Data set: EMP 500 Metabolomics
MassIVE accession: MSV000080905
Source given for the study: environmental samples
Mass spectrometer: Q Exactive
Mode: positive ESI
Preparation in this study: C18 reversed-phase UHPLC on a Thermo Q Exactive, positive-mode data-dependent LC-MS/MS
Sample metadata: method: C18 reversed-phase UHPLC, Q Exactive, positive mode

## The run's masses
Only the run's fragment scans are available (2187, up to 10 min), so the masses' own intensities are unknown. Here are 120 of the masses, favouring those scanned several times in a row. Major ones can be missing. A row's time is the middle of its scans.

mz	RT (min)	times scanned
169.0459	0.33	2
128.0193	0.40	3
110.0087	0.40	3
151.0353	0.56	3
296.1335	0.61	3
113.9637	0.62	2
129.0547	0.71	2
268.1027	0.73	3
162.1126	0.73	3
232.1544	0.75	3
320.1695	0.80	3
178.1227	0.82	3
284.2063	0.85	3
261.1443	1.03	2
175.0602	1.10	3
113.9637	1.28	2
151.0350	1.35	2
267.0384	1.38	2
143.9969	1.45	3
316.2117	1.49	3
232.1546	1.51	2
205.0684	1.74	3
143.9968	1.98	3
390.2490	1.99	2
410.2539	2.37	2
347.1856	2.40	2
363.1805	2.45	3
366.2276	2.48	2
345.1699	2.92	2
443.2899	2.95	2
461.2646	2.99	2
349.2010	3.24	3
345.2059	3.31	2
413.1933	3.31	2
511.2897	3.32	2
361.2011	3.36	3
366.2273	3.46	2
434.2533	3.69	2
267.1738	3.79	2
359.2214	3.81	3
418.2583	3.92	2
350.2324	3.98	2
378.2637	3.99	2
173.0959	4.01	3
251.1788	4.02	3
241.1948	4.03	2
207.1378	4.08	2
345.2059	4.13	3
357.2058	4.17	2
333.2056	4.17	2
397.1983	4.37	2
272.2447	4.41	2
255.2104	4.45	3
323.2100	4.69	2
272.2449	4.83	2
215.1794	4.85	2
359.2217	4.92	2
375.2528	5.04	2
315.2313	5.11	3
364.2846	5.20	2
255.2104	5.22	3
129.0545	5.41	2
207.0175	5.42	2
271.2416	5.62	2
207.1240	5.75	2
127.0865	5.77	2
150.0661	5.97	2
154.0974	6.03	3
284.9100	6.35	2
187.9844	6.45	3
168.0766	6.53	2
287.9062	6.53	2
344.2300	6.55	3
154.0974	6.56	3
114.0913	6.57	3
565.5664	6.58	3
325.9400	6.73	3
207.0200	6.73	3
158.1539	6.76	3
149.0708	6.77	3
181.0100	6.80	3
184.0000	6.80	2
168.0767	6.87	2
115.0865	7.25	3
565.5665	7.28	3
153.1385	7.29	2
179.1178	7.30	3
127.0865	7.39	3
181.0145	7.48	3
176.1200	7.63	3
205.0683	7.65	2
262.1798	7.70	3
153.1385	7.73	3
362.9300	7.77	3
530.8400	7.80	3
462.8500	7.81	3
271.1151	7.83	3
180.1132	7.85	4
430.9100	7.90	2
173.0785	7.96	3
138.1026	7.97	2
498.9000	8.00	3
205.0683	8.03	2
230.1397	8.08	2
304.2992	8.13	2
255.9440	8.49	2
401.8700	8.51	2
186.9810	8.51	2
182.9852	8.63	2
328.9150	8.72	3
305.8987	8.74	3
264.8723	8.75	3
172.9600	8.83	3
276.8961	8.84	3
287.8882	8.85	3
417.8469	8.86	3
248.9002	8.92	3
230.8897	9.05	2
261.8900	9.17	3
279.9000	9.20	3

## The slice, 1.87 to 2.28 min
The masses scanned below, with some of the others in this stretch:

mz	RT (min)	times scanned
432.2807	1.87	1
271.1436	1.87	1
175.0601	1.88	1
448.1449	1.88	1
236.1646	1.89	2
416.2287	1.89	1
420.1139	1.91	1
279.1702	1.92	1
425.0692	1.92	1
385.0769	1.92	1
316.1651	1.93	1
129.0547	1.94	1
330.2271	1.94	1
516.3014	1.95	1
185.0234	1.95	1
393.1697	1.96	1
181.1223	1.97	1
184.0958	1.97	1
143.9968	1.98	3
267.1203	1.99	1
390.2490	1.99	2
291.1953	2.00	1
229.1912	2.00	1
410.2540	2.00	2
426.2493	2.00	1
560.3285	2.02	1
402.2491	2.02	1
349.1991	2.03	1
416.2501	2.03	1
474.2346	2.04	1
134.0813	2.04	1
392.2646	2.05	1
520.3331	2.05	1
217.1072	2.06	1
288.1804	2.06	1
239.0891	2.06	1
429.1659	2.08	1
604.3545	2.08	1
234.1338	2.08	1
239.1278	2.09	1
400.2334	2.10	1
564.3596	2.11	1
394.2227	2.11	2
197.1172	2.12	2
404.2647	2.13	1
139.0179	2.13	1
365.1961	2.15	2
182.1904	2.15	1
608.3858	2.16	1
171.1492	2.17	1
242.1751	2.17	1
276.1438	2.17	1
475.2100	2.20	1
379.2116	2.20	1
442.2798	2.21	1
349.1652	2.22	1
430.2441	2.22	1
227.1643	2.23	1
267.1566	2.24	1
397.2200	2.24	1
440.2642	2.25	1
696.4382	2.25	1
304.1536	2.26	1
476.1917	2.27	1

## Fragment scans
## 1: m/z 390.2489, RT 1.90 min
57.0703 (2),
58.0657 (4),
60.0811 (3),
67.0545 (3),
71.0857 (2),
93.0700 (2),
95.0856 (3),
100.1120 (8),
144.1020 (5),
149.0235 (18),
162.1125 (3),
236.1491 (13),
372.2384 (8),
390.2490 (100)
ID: Neutral losses: H2O to 372.2384. By mass alone: 162.1125 C7H16NO3+, 144.1020 C7H14NO2+, 100.1120 C6H14N+, 95.0856 C7H11+, 93.0700 C7H9+, 71.0857 C5H11+, 67.0545 C5H7+, 60.0811 C3H10N+, 58.0657 C3H8N+, 57.0703 C4H9+. No formula scored well. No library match.

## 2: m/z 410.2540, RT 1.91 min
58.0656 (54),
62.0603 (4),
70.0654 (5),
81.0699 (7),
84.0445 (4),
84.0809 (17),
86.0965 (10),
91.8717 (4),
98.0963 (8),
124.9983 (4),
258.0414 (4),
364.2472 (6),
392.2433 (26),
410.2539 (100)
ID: Best ion formula, uncertain: C22H36NO6+.
Annotated peaks: 58.0656 C3H8N+; 62.0603 C2H8NO+; 70.0654 C4H8N+; 81.0699 C6H9+; 84.0445 C4H6NO+; 84.0809 C5H10N+; 86.0965 C5H12N+; 98.0963 C6H12N+; 364.2472 C21H34NO4+ loss of CH2O2; 392.2433 C22H34NO5+ loss of H2O; 410.2539 precursor

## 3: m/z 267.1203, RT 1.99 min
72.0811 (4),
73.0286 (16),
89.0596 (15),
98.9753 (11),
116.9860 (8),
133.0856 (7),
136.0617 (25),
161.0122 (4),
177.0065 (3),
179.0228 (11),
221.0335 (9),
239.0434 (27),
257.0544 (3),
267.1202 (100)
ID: Best ion formula, uncertain: C12H20NaO5+. A better scan would help confirm this.

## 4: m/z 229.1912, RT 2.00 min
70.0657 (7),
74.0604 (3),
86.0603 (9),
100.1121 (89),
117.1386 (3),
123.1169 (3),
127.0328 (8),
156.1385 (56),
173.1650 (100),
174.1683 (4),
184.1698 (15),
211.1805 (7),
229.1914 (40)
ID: Likely N-[6-(propanoylamino)hexyl]propanamide, CCC(=O)NCCCCCCNC(=O)CC (C12H24N2O2, [M+H]+). Class: Carboxylic acids and derivatives.
Candidates for C12H24N2O2 [M+H]+, with the chance of each: N-[6-(propanoylamino)hexyl]propanamide, CCC(=O)NCCCCCCNC(=O)CC 0.73; none of these 0.27
Annotated peaks: 70.0657 C4H8N+; 86.0603 C4H8NO+ from *CNC(=O)CC; 100.1121 C6H14N+; 156.1385 C9H18NO+ from *CCCCCCNC(=O)CC; 173.1650 C9H21N2O+ from *NCCCCCCNC(=O)CC; 184.1698 C11H22NO+ loss of CH3NO; 211.1805 C12H23N2O+ loss of H2O; 229.1914 precursor

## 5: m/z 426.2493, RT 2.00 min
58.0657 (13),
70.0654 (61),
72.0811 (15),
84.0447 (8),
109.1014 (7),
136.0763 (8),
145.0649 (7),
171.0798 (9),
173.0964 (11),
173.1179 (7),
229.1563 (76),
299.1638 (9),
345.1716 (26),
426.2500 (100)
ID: By mass alone: 173.1179 C9H17O3+, 136.0763 C8H10NO+, 109.1014 C8H13+, 84.0447 C4H6NO+, 72.0811 C4H10N+, 70.0654 C4H8N+, 58.0657 C3H8N+. Often a marker: 70.0654 (proline immonium); isomers are possible. No formula scored well. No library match.

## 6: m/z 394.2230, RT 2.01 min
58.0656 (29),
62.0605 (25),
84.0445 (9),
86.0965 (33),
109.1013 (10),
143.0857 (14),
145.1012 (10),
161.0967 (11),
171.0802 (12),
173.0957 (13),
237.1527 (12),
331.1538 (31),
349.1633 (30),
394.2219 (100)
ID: Best ion formula, uncertain: C21H32NO6+. A better scan would help confirm this.
Annotated peaks: 109.1013 C8H13+; 143.0857 C11H11+; 145.1012 C11H13+; 161.0967 C11H13O+; 171.0802 C12H11O+; 173.0957 C12H13O+; 331.1538 C19H23O5+; 349.1633 C19H25O6+ loss of C2H7N; 394.2219 precursor

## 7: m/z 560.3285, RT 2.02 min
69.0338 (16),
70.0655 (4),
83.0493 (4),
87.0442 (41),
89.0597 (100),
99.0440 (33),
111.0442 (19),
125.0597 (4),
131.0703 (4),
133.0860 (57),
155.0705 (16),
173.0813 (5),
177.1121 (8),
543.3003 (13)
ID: C24H50NO13+; most likely C24H46O13 as [M+NH4]+. No structure assigned.
Annotated peaks: 69.0338 C4H5O+; 83.0493 C5H7O+; 87.0442 C4H7O2+; 89.0597 C4H9O2+; 99.0440 C5H7O2+; 111.0442 C6H7O2+; 125.0597 C7H9O2+; 131.0703 C6H11O3+; 133.0860 C6H13O3+; 155.0705 C8H11O3+; 173.0813 C8H13O4+; 177.1121 C8H17O4+; 543.3003 C24H47O13+ loss of NH3

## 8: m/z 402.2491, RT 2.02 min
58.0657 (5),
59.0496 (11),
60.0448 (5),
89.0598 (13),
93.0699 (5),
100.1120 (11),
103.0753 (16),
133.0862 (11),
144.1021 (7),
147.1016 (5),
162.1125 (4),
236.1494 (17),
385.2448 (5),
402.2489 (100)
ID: Best ion formula, uncertain: C20H36NO7+. A better scan would help confirm this.
Annotated peaks: 58.0657 C3H8N+; 59.0496 C3H7O+; 60.0448 C2H6NO+; 89.0598 C4H9O2+; 93.0699 C7H9+; 100.1120 C6H14N+; 103.0753 C5H11O2+; 133.0862 C6H13O3+; 144.1021 C7H14NO2+; 147.1016 C7H15O3+; 162.1125 C7H16NO3+; 236.1494 C10H22NO5+; 385.2448 C20H35NO6+•; 402.2489 precursor

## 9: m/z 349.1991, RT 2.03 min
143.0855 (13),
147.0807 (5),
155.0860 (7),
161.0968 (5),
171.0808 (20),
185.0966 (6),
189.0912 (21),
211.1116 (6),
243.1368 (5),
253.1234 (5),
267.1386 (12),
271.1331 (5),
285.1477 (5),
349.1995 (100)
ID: By mass alone: 155.0860 C12H11+, 143.0855 C11H11+. No formula scored well. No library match.

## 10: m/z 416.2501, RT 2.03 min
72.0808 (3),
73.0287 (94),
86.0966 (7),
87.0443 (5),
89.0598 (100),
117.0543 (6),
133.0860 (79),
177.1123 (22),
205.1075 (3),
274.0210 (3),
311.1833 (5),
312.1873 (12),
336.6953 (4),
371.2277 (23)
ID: C17H38NO10+; most likely C17H34O10 as [M+NH4]+. No structure assigned. Class: Carboxylic acids and derivatives.
Candidates for C17H34O10 [M+NH4]+, with the chance of each: O=COCCOCCOCCOCCOCCOCCOCCOCCO (in silico) 0.21; none of these 0.79
Annotated peaks: 73.0287 C3H5O2+; 87.0443 C4H7O2+; 89.0598 C4H9O2+; 117.0543 C5H9O3+; 133.0860 C6H13O3+; 177.1123 C8H17O4+; 371.2277 C16H35O9+ loss of CH3NO

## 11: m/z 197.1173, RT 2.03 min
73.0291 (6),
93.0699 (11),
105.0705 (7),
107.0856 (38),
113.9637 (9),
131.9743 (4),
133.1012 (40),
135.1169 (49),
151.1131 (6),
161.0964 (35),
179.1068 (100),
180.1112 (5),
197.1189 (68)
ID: [M+H]+ of Loliolide (C11H16O3); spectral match. CC1(C)CC(O)CC2(C)OC(=O)C=C12. (Organoheterocyclic compounds > Benzofurans).
Annotated peaks: 93.0699 C7H9+; 105.0705 C8H9+ loss of C3H8O3; 107.0856 C8H11+ loss of C3H6O3; 133.1012 C10H13+ loss of CH2O2 + H2O; 135.1169 C10H15+ loss of CH2O3; 161.0964 C11H13O+ loss of 2 H2O; 179.1068 C11H15O2+ loss of H2O; 197.1189 precursor

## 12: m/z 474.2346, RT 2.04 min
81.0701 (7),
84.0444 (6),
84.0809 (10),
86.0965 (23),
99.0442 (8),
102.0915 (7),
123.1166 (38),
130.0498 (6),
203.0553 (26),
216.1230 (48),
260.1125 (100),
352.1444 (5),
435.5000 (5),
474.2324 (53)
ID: Best ion formula, uncertain: C22H36NO10+.
Annotated peaks: 81.0701 C6H9+; 84.0444 C4H6NO+; 84.0809 C5H10N+; 86.0965 C5H12N+; 99.0442 C5H7O2+; 102.0915 C5H12NO+; 123.1166 C9H15+; 130.0498 C5H8NO3+; 203.0553 C8H11O6+; 216.1230 C10H18NO4+; 260.1125 C11H18NO6+; 474.2324 precursor

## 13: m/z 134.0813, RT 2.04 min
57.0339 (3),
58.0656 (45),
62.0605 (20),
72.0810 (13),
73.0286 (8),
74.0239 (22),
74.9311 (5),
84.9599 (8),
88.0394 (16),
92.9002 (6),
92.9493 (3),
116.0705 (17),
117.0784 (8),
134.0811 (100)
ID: Composition C5H12NO3+; not identified further.
Annotated peaks: 57.0339 C3H5O+ loss of C2H7NO2; 58.0656 C3H8N+ loss of C2H4O3; 62.0605 C2H8NO+ loss of C3H4O2; 72.0810 C4H10N+ loss of CH2O3; 73.0286 C3H5O2+ loss of C2H7NO; 74.0239 C2H4NO2+ loss of C3H8O; 88.0394 C3H6NO2+ loss of C2H6O; 116.0705 C5H10NO2+ loss of H2O; 134.0811 precursor

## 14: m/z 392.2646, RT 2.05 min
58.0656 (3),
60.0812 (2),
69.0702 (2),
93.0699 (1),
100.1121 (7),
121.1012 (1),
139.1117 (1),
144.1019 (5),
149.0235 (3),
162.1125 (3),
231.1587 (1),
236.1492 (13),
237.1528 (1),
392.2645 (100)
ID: Best ion formula, uncertain: C19H38NO7+.
Annotated peaks: 58.0656 C3H8N+; 60.0812 C3H10N+; 69.0702 C5H9+; 93.0699 C7H9+; 100.1121 C6H14N+; 121.1012 C9H13+; 139.1117 C9H15O+; 144.1019 C7H14NO2+; 149.0235 C8H5O3+; 162.1125 C7H16NO3+; 231.1587 C12H23O4+; 236.1492 C10H22NO5+; 392.2645 precursor

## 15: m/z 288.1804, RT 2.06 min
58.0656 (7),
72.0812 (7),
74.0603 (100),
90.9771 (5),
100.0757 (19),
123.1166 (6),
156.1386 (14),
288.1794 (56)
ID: C14H26NO5+; most likely C14H25NO5 as [M+H]+. No structure assigned.
Candidates for C14H25NO5 [M+H]+, with the chance of each: COC(=O)CCC(=O)OC1CC(C)(C)N(O)C(C)(C)C1 0.16; CC1(C)CC(OC(=O)CCCC(=O)O)CC(C)(C)N1O (in silico) 0.11; CC(CC(=O)O)C(=O)OC1CC(C)(C)N(O)C(C)(C)C1 0.04; none of these 0.69
Annotated peaks: 58.0656 C3H8N+; 72.0812 C4H10N+; 74.0603 C3H8NO+; 100.0757 C5H10NO+; 123.1166 C9H15+; 156.1386 C9H18NO+; 288.1794 precursor

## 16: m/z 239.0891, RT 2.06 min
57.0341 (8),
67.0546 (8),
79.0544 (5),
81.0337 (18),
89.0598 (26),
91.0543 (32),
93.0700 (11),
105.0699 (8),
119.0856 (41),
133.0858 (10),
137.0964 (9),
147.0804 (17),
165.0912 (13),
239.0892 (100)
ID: Best ion formula, uncertain: C10H16NaO5+. Another ion of the same compound would help confirm this.
Annotated peaks: 57.0341 C3H5O+; 67.0546 C5H7+; 79.0544 C6H7+; 81.0337 C5H5O+; 89.0598 C4H9O2+; 91.0543 C7H7+; 93.0700 C7H9+; 105.0699 C8H9+; 119.0856 C9H11+; 133.0858 C6H13O3+; 137.0964 C9H13O+; 147.0804 C10H11O+; 165.0912 C10H13O2+; 239.0892 precursor

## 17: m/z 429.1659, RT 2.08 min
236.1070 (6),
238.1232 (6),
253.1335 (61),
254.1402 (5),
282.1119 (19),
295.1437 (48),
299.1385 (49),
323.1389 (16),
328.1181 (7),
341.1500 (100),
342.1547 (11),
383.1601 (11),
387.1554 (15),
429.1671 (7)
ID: C22H25N2O7+; most likely C22H24N2O7 as [M+H]+. No structure assigned. Class: Carboxylic acids and derivatives.
Annotated peaks: 236.1070 C16H14NO+; 238.1232 C16H16NO+; 253.1335 C16H17N2O+; 282.1119 C17H16NO3+; 295.1437 C18H19N2O2+; 299.1385 C17H19N2O3+; 323.1389 C19H19N2O3+; 328.1181 C18H18NO5+; 341.1500 C19H21N2O4+ loss of C3H4O3; 383.1601 C21H23N2O5+ loss of CH2O2; 387.1554 C20H23N2O6+ loss of C2H2O; 429.1671 precursor

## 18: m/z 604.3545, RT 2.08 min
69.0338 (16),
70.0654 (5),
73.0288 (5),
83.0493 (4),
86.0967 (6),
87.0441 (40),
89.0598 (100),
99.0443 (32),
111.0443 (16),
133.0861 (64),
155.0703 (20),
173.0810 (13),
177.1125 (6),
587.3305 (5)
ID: C26H54NO14+; most likely C26H50O14 as [M+NH4]+. No structure assigned.
Candidates for C26H50O14 [M+NH4]+, with the chance of each: OCCOCCOCCOCCOCCOC1COC2C(OCCOCCOCCOCCOCCO)COC12 (in silico) 0.11; OCCOCCOCCOCCOCCOCCOC1COC2C(OCCOCCOCCOCCO)COC12 (in silico) 0.04; none of these 0.85
Annotated peaks: 69.0338 C4H5O+; 73.0288 C3H5O2+; 87.0441 C4H7O2+; 89.0598 C4H9O2+; 99.0443 C5H7O2+; 111.0443 C6H7O2+; 133.0861 C6H13O3+; 155.0703 C8H11O3+; 173.0810 C8H13O4+; 177.1125 C8H17O4+; 587.3305 C26H51O14+ loss of NH3

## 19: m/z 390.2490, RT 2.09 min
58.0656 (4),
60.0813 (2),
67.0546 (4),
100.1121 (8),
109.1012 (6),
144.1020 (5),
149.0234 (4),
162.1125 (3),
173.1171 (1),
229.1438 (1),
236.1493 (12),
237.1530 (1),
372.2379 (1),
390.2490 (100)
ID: Formula C19H35NO7 ([M+H]+), rings plus double bonds: 3. No structure assigned.
Annotated peaks: 58.0656 C3H8N+; 60.0813 C3H10N+; 67.0546 C5H7+; 100.1121 C6H14N+; 109.1012 C8H13+; 144.1020 C7H14NO2+; 149.0234 C8H5O3+; 162.1125 C7H16NO3+; 173.1171 C9H17O3+; 229.1438 C12H21O4+; 236.1493 C10H22NO5+; 372.2379 C19H34NO6+ loss of H2O; 390.2490 precursor

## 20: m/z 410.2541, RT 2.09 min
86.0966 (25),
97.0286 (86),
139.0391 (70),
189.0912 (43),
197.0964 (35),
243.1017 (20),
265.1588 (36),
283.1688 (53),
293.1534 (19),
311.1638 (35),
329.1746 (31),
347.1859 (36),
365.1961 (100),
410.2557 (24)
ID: Best ion formula, uncertain: C22H36NO6+. A better scan would help confirm this.
Annotated peaks: 86.0966 C5H12N+; 97.0286 C5H5O2+; 139.0391 C7H7O3+; 189.0912 C12H13O2+; 197.0964 C14H13O+; 265.1588 C19H21O+; 283.1688 C19H23O2+; 293.1534 C20H21O2+; 311.1638 C20H23O3+; 329.1746 C20H25O4+; 347.1859 C20H27O5+; 365.1961 C20H29O6+ loss of C2H7N; 410.2557 precursor

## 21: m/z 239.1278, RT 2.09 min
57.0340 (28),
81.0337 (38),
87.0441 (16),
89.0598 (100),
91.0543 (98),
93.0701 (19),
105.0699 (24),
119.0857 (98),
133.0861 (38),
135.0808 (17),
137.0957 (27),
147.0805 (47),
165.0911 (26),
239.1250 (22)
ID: Neutral losses: C6H10O4 to 93.0701. By mass alone: 135.0808 C9H11O+, 133.0861 C6H13O3+, 119.0857 C9H11+, 105.0699 C8H9+, 93.0701 C7H9+, 91.0543 C7H7+, 89.0598 C4H9O2+, 87.0441 C4H7O2+, 81.0337 C5H5O+, 57.0340 C3H5O+. Often a marker: 133.0861 (polyethylene glycol unit), 91.0543 (benzyl or tropylium), 89.0598 (polyethylene glycol unit); isomers are possible. No formula scored well. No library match.

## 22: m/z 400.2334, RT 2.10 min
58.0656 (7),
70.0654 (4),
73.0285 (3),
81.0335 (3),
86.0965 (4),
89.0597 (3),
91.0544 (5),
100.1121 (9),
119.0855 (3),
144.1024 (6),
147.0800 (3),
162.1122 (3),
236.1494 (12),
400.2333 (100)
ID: Best ion formula, uncertain: C20H34NO7+.
Annotated peaks: 58.0656 C3H8N+; 70.0654 C4H8N+; 73.0285 C3H5O2+; 81.0335 C5H5O+; 86.0965 C5H12N+; 89.0597 C4H9O2+; 91.0544 C7H7+; 100.1121 C6H14N+; 119.0855 C9H11+; 144.1024 C7H14NO2+; 147.0800 C10H11O+; 162.1122 C7H16NO3+; 236.1494 C10H22NO5+; 400.2333 precursor

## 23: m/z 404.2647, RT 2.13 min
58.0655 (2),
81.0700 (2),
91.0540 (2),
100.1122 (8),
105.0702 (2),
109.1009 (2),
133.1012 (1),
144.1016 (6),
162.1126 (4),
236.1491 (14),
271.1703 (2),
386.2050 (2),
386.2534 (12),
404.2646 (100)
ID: Neutral losses: H2O to 386.2534. Tentative formulas, best first: C20H38NO7+, score 0.77. If right, neutral C20H37NO7, [M+H]+. Assuming C20H38NO7+: assigned ions: 386.2534 C20H36NO6+, 271.1703 C18H23O2+, 236.1491 C10H22NO5+, 162.1126 C7H16NO3+, 144.1016 C7H14NO2+, 133.1012 C10H13+, 109.1009 C8H13+, 105.0702 C8H9+, 100.1122 C6H14N+, 91.0540 C7H7+, 81.0700 C6H9+, 58.0655 C3H8N+. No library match.

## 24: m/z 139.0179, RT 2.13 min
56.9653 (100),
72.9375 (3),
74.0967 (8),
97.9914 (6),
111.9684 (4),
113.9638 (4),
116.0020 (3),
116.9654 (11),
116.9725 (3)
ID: Reads as inorganic or metal-containing ion.

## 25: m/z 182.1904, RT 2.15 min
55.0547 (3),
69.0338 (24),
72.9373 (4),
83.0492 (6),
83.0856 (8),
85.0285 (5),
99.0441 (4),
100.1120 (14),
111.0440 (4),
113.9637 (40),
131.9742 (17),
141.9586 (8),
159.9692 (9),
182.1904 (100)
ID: Best ion formula, uncertain: C12H24N+.

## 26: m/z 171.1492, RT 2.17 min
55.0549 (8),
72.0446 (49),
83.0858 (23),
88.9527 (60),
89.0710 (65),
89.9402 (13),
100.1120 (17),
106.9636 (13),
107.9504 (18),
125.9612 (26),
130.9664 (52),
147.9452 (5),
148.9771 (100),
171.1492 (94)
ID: C9H19N2O+; most likely C9H18N2O as [M+H]+. No structure assigned. Much of the strong signal is not assigned to this ion.

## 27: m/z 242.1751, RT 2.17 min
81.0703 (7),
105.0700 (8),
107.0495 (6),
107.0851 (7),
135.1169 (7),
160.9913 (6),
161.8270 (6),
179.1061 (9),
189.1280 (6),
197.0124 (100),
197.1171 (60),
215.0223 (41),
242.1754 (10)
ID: Best ion formula, uncertain: C13H24NO3+. A better scan would help confirm this. Much of the strong signal is not assigned to this ion.

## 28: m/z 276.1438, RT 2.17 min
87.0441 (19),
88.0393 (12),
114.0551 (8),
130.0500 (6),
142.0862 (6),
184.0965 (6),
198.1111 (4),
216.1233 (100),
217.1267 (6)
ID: C12H22NO6+; most likely C12H21NO6 as [M+H]+. No structure assigned. Class: Carboxylic acids and derivatives.
Annotated peaks: 87.0441 C4H7O2+; 88.0393 C3H6NO2+; 114.0551 C5H8NO2+; 130.0500 C5H8NO3+; 142.0862 C7H12NO2+; 184.0965 C9H14NO3+ loss of C3H8O3; 216.1233 C10H18NO4+ loss of C2H4O2

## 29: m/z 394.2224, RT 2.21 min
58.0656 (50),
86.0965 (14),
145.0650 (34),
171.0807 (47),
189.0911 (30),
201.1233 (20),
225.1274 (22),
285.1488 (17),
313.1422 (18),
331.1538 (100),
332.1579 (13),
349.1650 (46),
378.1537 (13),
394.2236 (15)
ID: Best ion formula, uncertain: C21H32NO6+.
Annotated peaks: 145.0650 C10H9O+; 171.0807 C12H11O+; 189.0911 C12H13O2+; 285.1488 C18H21O3+; 313.1422 C19H21O4+; 331.1538 C19H23O5+; 349.1650 C19H25O6+ loss of C2H7N; 394.2236 precursor

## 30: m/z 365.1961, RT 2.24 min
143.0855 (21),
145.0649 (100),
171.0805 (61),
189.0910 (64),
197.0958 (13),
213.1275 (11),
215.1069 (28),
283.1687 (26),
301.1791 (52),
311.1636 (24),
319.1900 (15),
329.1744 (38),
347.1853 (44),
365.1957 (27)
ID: C20H29O6+; most likely C20H28O6 as [M+H]+. No structure assigned.
Annotated peaks: 143.0855 C11H11+; 145.0649 C10H9O+; 171.0805 C12H11O+; 189.0910 C12H13O2+; 197.0958 C14H13O+; 213.1275 C15H17O+; 215.1069 C14H15O2+; 283.1687 C19H23O2+; 301.1791 C19H25O3+ loss of CH2O2 + H2O; 311.1636 C20H23O3+ loss of 3 H2O; 319.1900 C19H27O4+ loss of CH2O2; 329.1744 C20H25O4+ loss of 2 H2O; 347.1853 C20H27O5+ loss of H2O; 365.1957 precursor

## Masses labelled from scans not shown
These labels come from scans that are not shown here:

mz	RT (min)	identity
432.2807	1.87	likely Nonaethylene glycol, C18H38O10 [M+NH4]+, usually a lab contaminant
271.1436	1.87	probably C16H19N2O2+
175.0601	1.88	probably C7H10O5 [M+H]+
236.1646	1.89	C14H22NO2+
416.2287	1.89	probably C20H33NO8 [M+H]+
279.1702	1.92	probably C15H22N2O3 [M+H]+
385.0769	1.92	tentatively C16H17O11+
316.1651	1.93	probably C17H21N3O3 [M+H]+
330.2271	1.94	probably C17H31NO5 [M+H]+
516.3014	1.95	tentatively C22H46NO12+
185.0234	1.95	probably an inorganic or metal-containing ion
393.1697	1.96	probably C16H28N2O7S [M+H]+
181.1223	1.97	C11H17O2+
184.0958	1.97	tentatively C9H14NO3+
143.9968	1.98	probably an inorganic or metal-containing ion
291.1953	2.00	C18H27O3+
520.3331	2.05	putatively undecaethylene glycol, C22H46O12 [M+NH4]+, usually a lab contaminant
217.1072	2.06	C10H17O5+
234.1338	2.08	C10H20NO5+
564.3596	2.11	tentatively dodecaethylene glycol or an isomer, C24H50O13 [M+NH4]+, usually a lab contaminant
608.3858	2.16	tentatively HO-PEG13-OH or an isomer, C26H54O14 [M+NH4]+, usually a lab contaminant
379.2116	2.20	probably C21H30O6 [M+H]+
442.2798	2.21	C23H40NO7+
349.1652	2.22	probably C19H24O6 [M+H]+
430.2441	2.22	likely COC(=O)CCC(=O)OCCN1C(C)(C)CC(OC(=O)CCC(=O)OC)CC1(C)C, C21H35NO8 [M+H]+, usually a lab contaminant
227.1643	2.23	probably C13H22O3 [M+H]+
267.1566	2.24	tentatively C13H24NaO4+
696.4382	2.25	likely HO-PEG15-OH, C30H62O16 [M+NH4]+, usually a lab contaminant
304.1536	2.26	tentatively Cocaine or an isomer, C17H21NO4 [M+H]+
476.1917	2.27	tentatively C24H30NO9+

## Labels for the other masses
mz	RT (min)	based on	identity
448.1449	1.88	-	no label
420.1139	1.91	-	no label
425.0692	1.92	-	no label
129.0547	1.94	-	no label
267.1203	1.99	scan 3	tentatively C12H20NaO5+
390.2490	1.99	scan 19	probably C19H35NO7 [M+H]+
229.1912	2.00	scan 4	likely N-[6-(propanoylamino)hexyl]propanamide, C12H24N2O2 [M+H]+
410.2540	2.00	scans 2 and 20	tentatively C22H36NO6+
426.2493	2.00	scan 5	no label
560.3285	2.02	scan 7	probably C24H46O13 [M+NH4]+
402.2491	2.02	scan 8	tentatively C20H36NO7+
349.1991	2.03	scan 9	no label
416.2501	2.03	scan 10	probably C17H34O10 [M+NH4]+
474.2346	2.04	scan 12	tentatively C22H36NO10+
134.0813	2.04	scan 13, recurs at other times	C5H12NO3+ (perhaps background, or a peak's tail)
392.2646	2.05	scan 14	tentatively C19H38NO7+
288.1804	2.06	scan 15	probably C14H25NO5 [M+H]+
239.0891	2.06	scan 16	tentatively C10H16NaO5+
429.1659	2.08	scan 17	probably C22H24N2O7 [M+H]+
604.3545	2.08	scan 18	probably C26H50O14 [M+NH4]+
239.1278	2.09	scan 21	no label
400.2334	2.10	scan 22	tentatively C20H34NO7+
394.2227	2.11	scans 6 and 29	tentatively C21H32NO6+
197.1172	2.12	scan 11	putatively Loliolide, C11H16O3 [M+H]+
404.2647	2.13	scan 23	no label
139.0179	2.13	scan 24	probably an inorganic or metal-containing ion
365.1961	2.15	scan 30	probably C20H28O6 [M+H]+
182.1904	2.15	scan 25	tentatively C12H24N+
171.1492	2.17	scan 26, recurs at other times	probably C9H18N2O [M+H]+ (the spectrum may be mixed) (perhaps background, or a peak's tail)
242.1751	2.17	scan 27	tentatively C13H24NO3+ (the spectrum may be mixed)
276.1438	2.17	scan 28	probably C12H21NO6 [M+H]+
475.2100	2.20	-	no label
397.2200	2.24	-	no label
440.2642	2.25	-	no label